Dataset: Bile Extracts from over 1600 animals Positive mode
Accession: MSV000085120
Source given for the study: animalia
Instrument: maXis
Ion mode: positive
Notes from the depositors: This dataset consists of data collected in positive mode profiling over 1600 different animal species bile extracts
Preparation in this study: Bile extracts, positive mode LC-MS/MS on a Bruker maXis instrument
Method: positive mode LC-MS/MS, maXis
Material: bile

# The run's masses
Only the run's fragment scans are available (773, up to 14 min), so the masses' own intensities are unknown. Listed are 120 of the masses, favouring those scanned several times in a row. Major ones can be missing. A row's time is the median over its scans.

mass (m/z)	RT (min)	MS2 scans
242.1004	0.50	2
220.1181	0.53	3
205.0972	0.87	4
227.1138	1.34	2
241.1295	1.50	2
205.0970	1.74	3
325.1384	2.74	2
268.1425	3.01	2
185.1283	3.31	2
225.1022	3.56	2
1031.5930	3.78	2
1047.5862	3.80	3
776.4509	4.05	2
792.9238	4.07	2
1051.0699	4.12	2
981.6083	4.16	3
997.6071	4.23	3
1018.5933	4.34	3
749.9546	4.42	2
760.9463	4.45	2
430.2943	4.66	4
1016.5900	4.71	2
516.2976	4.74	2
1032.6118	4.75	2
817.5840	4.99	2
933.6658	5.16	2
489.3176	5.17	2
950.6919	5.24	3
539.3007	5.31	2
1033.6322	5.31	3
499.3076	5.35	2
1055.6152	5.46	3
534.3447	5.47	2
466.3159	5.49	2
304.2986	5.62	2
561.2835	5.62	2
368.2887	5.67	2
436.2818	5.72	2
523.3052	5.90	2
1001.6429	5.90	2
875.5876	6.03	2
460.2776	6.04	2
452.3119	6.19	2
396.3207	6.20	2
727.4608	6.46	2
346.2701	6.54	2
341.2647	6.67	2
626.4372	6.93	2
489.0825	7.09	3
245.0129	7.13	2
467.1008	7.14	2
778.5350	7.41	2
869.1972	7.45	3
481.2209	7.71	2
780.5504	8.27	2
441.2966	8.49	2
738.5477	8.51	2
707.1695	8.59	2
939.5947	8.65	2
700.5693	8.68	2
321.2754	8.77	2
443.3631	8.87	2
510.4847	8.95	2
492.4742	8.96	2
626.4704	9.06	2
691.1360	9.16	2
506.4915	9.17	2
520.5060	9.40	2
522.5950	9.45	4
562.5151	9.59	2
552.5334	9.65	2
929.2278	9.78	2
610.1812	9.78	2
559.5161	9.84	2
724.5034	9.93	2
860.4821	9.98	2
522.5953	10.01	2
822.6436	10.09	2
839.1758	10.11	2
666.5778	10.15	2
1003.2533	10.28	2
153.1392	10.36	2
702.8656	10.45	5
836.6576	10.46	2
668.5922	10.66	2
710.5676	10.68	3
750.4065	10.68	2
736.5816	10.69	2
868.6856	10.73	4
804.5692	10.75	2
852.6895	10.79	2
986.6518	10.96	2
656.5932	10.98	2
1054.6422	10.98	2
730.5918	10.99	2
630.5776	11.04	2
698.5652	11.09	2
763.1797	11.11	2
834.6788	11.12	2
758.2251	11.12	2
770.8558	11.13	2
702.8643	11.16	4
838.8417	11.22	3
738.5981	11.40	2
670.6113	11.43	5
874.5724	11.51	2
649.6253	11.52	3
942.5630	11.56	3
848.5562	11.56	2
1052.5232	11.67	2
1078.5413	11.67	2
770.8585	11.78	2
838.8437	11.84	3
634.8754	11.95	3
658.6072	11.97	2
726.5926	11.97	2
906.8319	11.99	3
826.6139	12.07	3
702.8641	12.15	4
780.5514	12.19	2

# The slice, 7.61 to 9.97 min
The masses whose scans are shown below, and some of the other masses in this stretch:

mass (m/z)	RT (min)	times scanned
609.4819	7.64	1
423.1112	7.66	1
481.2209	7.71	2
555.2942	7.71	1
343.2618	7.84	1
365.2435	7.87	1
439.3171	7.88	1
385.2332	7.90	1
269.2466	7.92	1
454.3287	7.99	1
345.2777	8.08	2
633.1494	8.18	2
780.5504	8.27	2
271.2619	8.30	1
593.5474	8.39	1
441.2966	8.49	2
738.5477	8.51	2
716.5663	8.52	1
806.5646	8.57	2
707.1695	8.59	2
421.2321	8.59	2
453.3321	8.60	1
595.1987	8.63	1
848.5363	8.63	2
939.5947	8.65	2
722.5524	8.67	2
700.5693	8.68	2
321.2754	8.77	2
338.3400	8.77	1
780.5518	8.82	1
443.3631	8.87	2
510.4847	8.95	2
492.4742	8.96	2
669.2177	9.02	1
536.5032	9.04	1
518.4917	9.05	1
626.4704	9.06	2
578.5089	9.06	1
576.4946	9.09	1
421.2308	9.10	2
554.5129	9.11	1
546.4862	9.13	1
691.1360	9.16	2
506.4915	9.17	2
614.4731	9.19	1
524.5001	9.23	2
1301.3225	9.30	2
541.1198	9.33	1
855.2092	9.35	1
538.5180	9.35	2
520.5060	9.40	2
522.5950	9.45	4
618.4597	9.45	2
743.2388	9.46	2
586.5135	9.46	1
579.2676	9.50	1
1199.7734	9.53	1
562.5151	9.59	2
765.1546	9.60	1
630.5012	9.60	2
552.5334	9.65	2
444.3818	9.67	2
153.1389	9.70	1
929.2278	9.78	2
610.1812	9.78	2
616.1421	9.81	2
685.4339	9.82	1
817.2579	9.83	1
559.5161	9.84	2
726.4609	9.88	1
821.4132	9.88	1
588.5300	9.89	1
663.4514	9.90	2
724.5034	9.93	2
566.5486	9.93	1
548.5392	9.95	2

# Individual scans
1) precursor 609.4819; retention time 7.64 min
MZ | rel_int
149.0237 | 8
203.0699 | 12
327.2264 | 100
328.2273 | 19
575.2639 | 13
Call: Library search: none. Ranked ion formulas (unconfirmed): C33H70O7P+, score 0.37; C35H65N2O6+, score 0.13.

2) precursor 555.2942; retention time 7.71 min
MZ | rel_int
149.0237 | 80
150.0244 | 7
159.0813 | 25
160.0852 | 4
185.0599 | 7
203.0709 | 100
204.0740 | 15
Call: The ion is C32H43O8+. This ion alone may not settle the call. Estimated probability 0.91.
Assigned peaks: 149.0237: C8H5O3+; 159.0813: C11H11O+; 185.0599: C12H9O2+; 203.0709: C12H11O3+

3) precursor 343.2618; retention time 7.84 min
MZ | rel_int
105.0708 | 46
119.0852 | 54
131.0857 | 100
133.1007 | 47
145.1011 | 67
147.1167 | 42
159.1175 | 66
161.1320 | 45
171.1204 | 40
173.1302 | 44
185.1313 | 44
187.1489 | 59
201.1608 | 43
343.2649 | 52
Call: A weak lead: FA 22:6 methyl ester, C23H34O2, [M+H]+. Estimated probability 0.67.
Assigned peaks: 105.0708: C8H9+; 119.0852: C9H11+; 131.0857: C10H11+; 133.1007: C10H13+; 145.1011: C11H13+; 147.1167: C11H15+; 159.1175: C12H15+; 161.1320: C12H17+; 185.1313: C14H17+; 187.1489: C14H19+; 343.2649: C23H35O2+ (precursor)

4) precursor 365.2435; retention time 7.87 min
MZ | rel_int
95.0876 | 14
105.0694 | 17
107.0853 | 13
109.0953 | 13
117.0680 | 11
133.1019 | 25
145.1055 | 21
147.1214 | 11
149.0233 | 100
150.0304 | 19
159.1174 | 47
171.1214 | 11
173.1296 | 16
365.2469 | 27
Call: Appears at about the same time as scan 3, and the two masses fit one molecule, C23H34O2, as [M+H]+ there and [M+Na]+ here. Without that clue: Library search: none. Formula: undetermined. By mass alone: 159.1174 C12H15+, 133.1019 C10H13+.

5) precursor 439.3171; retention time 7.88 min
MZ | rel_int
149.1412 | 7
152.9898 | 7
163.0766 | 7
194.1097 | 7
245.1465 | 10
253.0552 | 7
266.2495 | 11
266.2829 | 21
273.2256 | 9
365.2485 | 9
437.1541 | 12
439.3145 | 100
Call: The ion is C27H44NaO3+. This ion alone may not settle the call.

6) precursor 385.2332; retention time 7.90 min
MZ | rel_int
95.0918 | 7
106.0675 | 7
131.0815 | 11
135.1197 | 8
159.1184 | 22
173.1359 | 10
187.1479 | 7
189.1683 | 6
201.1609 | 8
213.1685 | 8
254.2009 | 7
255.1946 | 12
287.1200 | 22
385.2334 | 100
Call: The ion is C22H34NaO4+. This ion alone may not settle the call.

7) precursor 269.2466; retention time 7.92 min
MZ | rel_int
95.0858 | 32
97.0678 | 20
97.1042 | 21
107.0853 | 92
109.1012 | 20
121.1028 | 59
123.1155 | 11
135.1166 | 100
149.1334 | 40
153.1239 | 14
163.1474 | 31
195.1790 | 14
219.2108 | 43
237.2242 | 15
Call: The ion is C17H33O2+. A better scan would help confirm this. Estimated probability 0.96.
Assigned peaks: 95.0858: C7H11+; 107.0853: C8H11+; 109.1012: C8H13+; 123.1155: C9H15+; 135.1166: C10H15+; 219.2108: C16H27+

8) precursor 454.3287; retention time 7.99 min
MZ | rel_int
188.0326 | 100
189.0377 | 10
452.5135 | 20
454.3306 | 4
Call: Tentatively N-Stearoyl phenylalanine, CCCCCCCCCCCCCCCCCC(=O)NC(Cc1ccccc1)C(=O)O or a related isomer (C27H45NO3, [M+Na]+). Estimated probability 0.58. Likely class: Carboxylic acids and derivatives. This ion alone may not settle the call.

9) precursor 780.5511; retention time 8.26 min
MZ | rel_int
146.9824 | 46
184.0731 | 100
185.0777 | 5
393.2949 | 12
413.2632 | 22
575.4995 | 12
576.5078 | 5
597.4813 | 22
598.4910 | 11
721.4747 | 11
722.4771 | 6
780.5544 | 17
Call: Ion formula probably C42H80NNaO8P+. Estimated probability 0.62. Likely class: Glycerophospholipids.
Assigned peaks: 146.9824: C2H5NaO4P+; 721.4747: C39H71NaO8P+ (C3H9N lost); 722.4771: C38H70NNaO8P+ (C4H10 lost); 780.5544: C42H80NNaO8P+ (precursor)

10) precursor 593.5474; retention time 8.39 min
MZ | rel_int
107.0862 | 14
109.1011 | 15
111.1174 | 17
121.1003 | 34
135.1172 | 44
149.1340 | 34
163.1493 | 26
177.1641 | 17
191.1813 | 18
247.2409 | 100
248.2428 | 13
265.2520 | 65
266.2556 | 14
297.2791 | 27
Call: The ion is C38H73O4+. Estimated probability 0.99. Likely class: Fatty Acyls.
Assigned peaks: 107.0862: C8H11+; 109.1011: C8H13+; 111.1174: C8H15+; 121.1003: C9H13+; 135.1172: C10H15+; 149.1340: C11H17+; 163.1493: C12H19+; 177.1641: C13H21+; 247.2409: C18H31+; 265.2520: C18H33O+; 297.2791: C19H37O2+

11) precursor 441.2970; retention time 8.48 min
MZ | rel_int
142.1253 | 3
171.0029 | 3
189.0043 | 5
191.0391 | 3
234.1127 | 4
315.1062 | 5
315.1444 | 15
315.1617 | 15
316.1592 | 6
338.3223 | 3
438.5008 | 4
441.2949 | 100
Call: Ion formula probably C26H42NaO4+.

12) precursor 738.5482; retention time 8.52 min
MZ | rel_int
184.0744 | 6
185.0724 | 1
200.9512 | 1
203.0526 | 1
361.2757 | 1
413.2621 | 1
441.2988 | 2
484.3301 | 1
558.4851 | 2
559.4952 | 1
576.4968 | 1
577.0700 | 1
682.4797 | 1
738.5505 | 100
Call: Likely the lipid PC O-34:5 (C42H76NO7P, [M+H]+). A better scan would help confirm this. Estimated probability 0.74.
Assigned peaks: 361.2757: C23H37O3+; 413.2621: C19H42O7P+; 441.2988: C21H46O7P+; 558.4851: C36H64NO3+; 576.4968: C36H66NO4+; 682.4797: C38H69NO7P+ (C4H8 lost); 738.5505: C42H77NO7P+ (precursor)

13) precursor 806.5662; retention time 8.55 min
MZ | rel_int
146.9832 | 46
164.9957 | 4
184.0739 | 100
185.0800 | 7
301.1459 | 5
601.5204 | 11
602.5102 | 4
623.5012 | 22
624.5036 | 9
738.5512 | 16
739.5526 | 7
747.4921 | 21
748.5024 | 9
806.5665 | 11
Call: C46H81NO8P+; most likely C46H80NO8P as [M+H]+. No structure assigned. Estimated probability 0.90. Likely class: Glycerophospholipids.
Assigned peaks: 146.9832: C4H4O4P+; 164.9957: C4H6O5P+; 601.5204: C39H69O4+; 747.4921: C43H72O8P+ (C3H9N lost); 806.5665: C46H81NO8P+ (precursor)

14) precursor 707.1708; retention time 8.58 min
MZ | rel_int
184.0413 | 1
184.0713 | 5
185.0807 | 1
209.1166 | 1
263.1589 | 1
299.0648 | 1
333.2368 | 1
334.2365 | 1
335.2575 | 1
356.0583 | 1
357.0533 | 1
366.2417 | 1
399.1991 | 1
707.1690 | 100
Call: Likely siloxane background ion. A better scan would help confirm this. Estimated probability 0.93.

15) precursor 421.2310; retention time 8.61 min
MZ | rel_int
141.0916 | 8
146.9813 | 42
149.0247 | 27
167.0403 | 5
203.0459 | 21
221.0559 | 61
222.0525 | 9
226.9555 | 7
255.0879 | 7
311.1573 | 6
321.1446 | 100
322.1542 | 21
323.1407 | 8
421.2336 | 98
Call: Level 3: C18H39O7P | [M+Na]+ | Tri(butoxyethyl)phosphate or isomer | C(CC)COCCOP(=O)(OCCOCCCC)OCCOCCCC. Class: Organic acids and derivatives > Organic phosphoric acids and derivatives.
Assigned peaks: 141.0916: C8H13O2+; 146.9813: C2H5NaO4P+; 321.1446: C12H27NaO6P+; 421.2336: C18H39NaO7P+ (precursor)

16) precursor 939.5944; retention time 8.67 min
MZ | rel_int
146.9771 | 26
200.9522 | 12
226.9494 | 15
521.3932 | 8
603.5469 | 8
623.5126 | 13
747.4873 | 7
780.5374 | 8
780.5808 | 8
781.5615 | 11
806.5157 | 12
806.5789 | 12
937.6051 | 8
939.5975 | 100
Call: Ion formula probably C49H89NaO13P+. A better scan would help confirm this.

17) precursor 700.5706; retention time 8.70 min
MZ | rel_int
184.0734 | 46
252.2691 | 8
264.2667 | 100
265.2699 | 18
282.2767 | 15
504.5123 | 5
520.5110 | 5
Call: The fragments point to hexosylceramide: HexCer 18:1;O2/16:0, C40H77NO8, [M+H]+. Double-bond positions are not determined.
Assigned peaks: 252.2691: C17H34N+; 264.2667: C18H34N+; 282.2767: C18H36NO+; 504.5123: C34H66NO+; 520.5110: C34H66NO2+

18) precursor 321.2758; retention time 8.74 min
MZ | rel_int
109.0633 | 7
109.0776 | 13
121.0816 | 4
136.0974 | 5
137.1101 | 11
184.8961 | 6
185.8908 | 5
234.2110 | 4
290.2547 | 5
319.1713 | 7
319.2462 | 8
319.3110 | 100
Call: Ion formula probably C19H38NaO2+. This ion alone may not settle the call. Much of the strong signal is not assigned to this ion.

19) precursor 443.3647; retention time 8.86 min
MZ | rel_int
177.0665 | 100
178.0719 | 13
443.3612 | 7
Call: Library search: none. Ranked ion formulas (unconfirmed): C28H47N2O2+, score 0.10.

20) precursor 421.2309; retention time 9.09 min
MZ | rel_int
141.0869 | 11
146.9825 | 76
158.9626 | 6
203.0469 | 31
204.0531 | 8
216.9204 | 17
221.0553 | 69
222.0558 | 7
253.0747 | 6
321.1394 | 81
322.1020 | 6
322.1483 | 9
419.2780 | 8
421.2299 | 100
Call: C18H39NaO7P+; most likely C18H39O7P as [M+Na]+. No structure assigned. Estimated probability 0.97. Likely class: Organic phosphoric acids and derivatives.
Assigned peaks: 141.0869: C6H14NaO2+; 421.2299: C18H39NaO7P+ (precursor)
Chance of each structure for C18H39O7P [M+Na]+: Tri(butoxyethyl)phosphate, CCCCOCCOP(=O)(OCCOCCCC)OCCOCCCC: 0.17; other: 0.83

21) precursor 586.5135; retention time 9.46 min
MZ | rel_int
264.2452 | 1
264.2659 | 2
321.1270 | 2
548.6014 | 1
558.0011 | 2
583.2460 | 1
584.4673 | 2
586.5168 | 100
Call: Ion formula probably C36H69NNaO3+. This ion alone may not settle the call.

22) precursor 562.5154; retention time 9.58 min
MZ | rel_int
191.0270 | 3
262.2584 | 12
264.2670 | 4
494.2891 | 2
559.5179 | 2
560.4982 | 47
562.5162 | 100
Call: Ion formula probably C36H68NO3+. A better scan would help confirm this.

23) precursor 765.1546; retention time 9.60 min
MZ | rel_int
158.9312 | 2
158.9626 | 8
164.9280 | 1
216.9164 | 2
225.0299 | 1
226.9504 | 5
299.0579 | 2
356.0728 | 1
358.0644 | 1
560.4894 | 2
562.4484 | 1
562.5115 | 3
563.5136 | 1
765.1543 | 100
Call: Likely siloxane background ion. A better scan would help confirm this. Estimated probability 0.93.

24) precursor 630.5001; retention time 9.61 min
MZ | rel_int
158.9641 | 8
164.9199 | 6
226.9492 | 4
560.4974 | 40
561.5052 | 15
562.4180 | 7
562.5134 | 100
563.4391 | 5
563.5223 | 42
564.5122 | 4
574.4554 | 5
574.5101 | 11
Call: Likely inorganic or metal-containing ion. Estimated probability 0.80.

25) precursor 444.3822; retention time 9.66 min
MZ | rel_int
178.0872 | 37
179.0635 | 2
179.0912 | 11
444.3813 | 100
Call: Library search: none. Ranked ion formulas (unconfirmed): C29H50NO2+, score 0.63. The first would be C29H49NO2 as [M+H]+.

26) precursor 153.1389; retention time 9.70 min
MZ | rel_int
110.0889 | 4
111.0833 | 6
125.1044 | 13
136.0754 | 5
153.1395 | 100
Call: Ion formula probably C9H17N2+.

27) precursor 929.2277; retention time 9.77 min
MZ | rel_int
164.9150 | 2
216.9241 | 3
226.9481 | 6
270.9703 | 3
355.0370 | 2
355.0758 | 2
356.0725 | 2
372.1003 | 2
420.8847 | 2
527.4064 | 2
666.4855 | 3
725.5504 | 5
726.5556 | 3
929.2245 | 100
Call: Likely siloxane background ion. A better scan would help confirm this. Estimated probability 0.93.

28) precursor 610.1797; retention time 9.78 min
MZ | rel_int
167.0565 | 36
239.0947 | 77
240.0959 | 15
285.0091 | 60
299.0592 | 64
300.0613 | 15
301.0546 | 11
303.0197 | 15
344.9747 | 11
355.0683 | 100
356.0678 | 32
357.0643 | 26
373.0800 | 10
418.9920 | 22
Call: Likely siloxane background ion. Estimated probability 0.95.

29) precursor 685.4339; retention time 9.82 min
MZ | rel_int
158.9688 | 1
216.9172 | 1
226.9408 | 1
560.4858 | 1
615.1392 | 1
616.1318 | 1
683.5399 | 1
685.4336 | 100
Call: The ion is C42H63NaO4P+. This ion alone may not settle the call.

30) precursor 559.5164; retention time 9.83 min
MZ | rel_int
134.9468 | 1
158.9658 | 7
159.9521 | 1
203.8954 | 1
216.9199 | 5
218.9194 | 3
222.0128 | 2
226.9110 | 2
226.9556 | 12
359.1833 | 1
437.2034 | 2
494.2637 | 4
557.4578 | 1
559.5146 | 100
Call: Likely inorganic or metal-containing ion. Estimated probability 0.80.

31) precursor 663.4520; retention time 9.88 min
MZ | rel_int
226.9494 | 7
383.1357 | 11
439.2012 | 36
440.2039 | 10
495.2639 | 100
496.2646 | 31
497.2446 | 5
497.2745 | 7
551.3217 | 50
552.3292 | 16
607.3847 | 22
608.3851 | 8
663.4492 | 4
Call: [M+H]+ of C42H63O4P, probably Tris(2,4-di-tert-butylphenyl)phosphate, CC(C)(C)c1ccc(OP(=O)(Oc2ccc(C(C)(C)C)cc2C(C)(C)C)Oc2ccc(C(C)(C)C)cc2C(C)(C)C)c(C(C)(C)C)c1. Estimated probability 0.83. Likely class: Organic phosphoric acids and derivatives.
Assigned peaks: 439.2012: C26H32O4P+; 495.2639: C30H40O4P+; 607.3847: C38H56O4P+ (C4H8 lost); 663.4492: C42H64O4P+ (precursor)
Chance of each structure for C42H63O4P [M+H]+: Tris(2,4-di-tert-butylphenyl)phosphate, CC(C)(C)c1ccc(OP(=O)(Oc2ccc(C(C)(C)C)cc2C(C)(C)C)Oc2ccc(C(C)(C)C)cc2C(C)(C)C)c(C(C)(C)C)c1: 0.83; other: 0.17

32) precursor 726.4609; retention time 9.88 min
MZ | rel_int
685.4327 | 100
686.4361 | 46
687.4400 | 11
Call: Ion formula probably C32H74NO12P2+. This ion alone may not settle the call.

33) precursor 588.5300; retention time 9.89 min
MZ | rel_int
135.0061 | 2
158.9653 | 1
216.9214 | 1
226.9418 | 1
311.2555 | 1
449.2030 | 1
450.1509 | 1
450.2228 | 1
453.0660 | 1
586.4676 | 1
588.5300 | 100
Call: Likely inorganic or metal-containing ion. A better scan would help confirm this. Estimated probability 0.78.

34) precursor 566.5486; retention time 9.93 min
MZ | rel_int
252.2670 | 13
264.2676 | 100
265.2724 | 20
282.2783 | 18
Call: Level 3: Cer 18:1;O2/18:0 | C36H71NO3 | [M+H]+.
Assigned peaks: 252.2670: C17H34N+; 264.2676: C18H34N+; 282.2783: C18H36NO+

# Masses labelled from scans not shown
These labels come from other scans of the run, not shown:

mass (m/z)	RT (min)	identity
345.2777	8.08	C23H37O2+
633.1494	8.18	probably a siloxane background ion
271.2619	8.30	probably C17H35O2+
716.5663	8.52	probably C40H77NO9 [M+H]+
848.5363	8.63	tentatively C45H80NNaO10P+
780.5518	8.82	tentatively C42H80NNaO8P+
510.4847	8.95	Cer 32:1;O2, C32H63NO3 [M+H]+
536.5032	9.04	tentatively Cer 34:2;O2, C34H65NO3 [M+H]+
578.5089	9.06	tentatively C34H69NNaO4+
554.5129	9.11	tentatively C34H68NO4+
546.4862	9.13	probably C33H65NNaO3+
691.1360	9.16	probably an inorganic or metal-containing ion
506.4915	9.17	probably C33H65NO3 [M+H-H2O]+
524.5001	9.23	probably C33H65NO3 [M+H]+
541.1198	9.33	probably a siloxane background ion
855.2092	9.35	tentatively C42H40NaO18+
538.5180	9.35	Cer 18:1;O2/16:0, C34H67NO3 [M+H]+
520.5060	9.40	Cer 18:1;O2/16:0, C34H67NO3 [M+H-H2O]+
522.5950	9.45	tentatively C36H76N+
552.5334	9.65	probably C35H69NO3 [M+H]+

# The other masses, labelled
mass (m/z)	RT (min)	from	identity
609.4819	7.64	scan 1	unassigned
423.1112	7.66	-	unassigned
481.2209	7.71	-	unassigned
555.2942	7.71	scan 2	probably C32H43O8+
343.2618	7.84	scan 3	tentatively FA 22:6 methyl ester, C23H34O2 [M+H]+
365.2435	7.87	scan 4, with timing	probably [M+Na]+ of the molecule that gives 343.2618 (tentatively FA 22:6 methyl ester)
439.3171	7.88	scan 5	probably C27H44NaO3+
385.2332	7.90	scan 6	probably C22H34NaO4+
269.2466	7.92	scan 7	probably C17H33O2+
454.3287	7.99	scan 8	tentatively N-Stearoyl phenylalanine or an isomer, C27H45NO3 [M+Na]+
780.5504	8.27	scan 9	tentatively C42H80NNaO8P+
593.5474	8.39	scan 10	C38H73O4+
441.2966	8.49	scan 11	tentatively C26H42NaO4+
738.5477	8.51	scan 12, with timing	likely PC O-34:5, C42H76NO7P [M+H]+, though it may just be [M+Na]+ of the molecule that gives 716.5663 (C40H77NO9)
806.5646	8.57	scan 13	probably C46H80NO8P [M+H]+
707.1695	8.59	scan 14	probably a siloxane background ion
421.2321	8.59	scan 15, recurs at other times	tentatively Tri(butoxyethyl)phosphate or an isomer, C18H39O7P [M+Na]+, usually a lab contaminant (perhaps background, or a peak's tail)
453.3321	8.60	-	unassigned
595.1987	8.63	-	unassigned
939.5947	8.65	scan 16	tentatively C49H89NaO13P+
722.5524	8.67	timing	probably [M+Na]+ of the molecule that gives 700.5693 (HexCer 18:1;O2/16:0)
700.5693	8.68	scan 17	HexCer 18:1;O2/16:0, C40H77NO8 [M+H]+
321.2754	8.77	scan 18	tentatively C19H38NaO2+ (the spectrum may be mixed)
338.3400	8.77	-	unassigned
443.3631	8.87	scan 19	unassigned
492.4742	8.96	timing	probably [M+H-H2O]+ of the molecule that gives 510.4847 (Cer 32:1;O2)
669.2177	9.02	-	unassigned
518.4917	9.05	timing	probably [M+H-H2O]+ of the molecule that gives 536.5032 (tentatively Cer 34:2;O2)
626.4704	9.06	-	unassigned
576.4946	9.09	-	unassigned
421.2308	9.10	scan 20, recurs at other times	probably C18H39O7P [M+Na]+ (perhaps background, or a peak's tail)
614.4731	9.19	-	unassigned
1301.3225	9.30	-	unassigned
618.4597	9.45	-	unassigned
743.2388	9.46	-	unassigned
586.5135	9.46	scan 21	tentatively C36H69NNaO3+
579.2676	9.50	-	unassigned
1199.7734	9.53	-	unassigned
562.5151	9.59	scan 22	tentatively C36H68NO3+
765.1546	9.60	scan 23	probably a siloxane background ion
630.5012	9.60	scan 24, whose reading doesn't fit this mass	unassigned
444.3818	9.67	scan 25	unassigned
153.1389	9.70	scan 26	tentatively C9H17N2+
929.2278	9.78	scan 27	probably a siloxane background ion
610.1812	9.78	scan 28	probably a siloxane background ion
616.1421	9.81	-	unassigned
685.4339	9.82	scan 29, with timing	probably [M+Na]+ of the molecule that gives 663.4514 (likely Tris(2,4-di-tert-butylphenyl)phosphate), usually a lab contaminant
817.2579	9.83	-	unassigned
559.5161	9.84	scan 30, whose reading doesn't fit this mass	unassigned
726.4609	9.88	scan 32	tentatively C32H74NO12P2+
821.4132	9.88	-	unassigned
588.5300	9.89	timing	probably [M+Na]+ of the molecule that gives 566.5486 (Cer 18:1;O2/18:0)
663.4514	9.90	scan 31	likely Tris(2,4-di-tert-butylphenyl)phosphate, C42H63O4P [M+H]+, usually a lab contaminant
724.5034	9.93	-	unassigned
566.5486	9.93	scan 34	Cer 18:1;O2/18:0, C36H71NO3 [M+H]+
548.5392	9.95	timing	probably [M+H-H2O]+ of the molecule that gives 566.5486 (Cer 18:1;O2/18:0)

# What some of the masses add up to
- At 7.84 min, 2 masses probably come from one molecule, tentatively FA 22:6 methyl ester (C23H34O2): 343.2618 [M+H]+ and 365.2435 [M+Na]+.
- At 8.68 min, 2 masses probably come from one molecule, HexCer 18:1;O2/16:0 (C40H77NO8): 700.5693 [M+H]+ and 722.5524 [M+Na]+.
- At 8.95 min, 2 masses probably come from one molecule, Cer 32:1;O2 (C32H63NO3): 510.4847 [M+H]+ and 492.4742 [M+H-H2O]+.
- At 9.04 min, 2 masses probably come from one molecule, tentatively Cer 34:2;O2 (C34H65NO3): 536.5032 [M+H]+ and 518.4917 [M+H-H2O]+.
- At 9.90 min, 2 masses probably come from one molecule, likely Tris(2,4-di-tert-butylphenyl)phosphate (C42H63O4P), usually a lab contaminant: 663.4514 [M+H]+ and 685.4339 [M+Na]+.
- At 9.93 min, 3 masses probably come from one molecule, Cer 18:1;O2/18:0 (C36H71NO3): 566.5486 [M+H]+, 588.5300 [M+Na]+ and 548.5392 [M+H-H2O]+.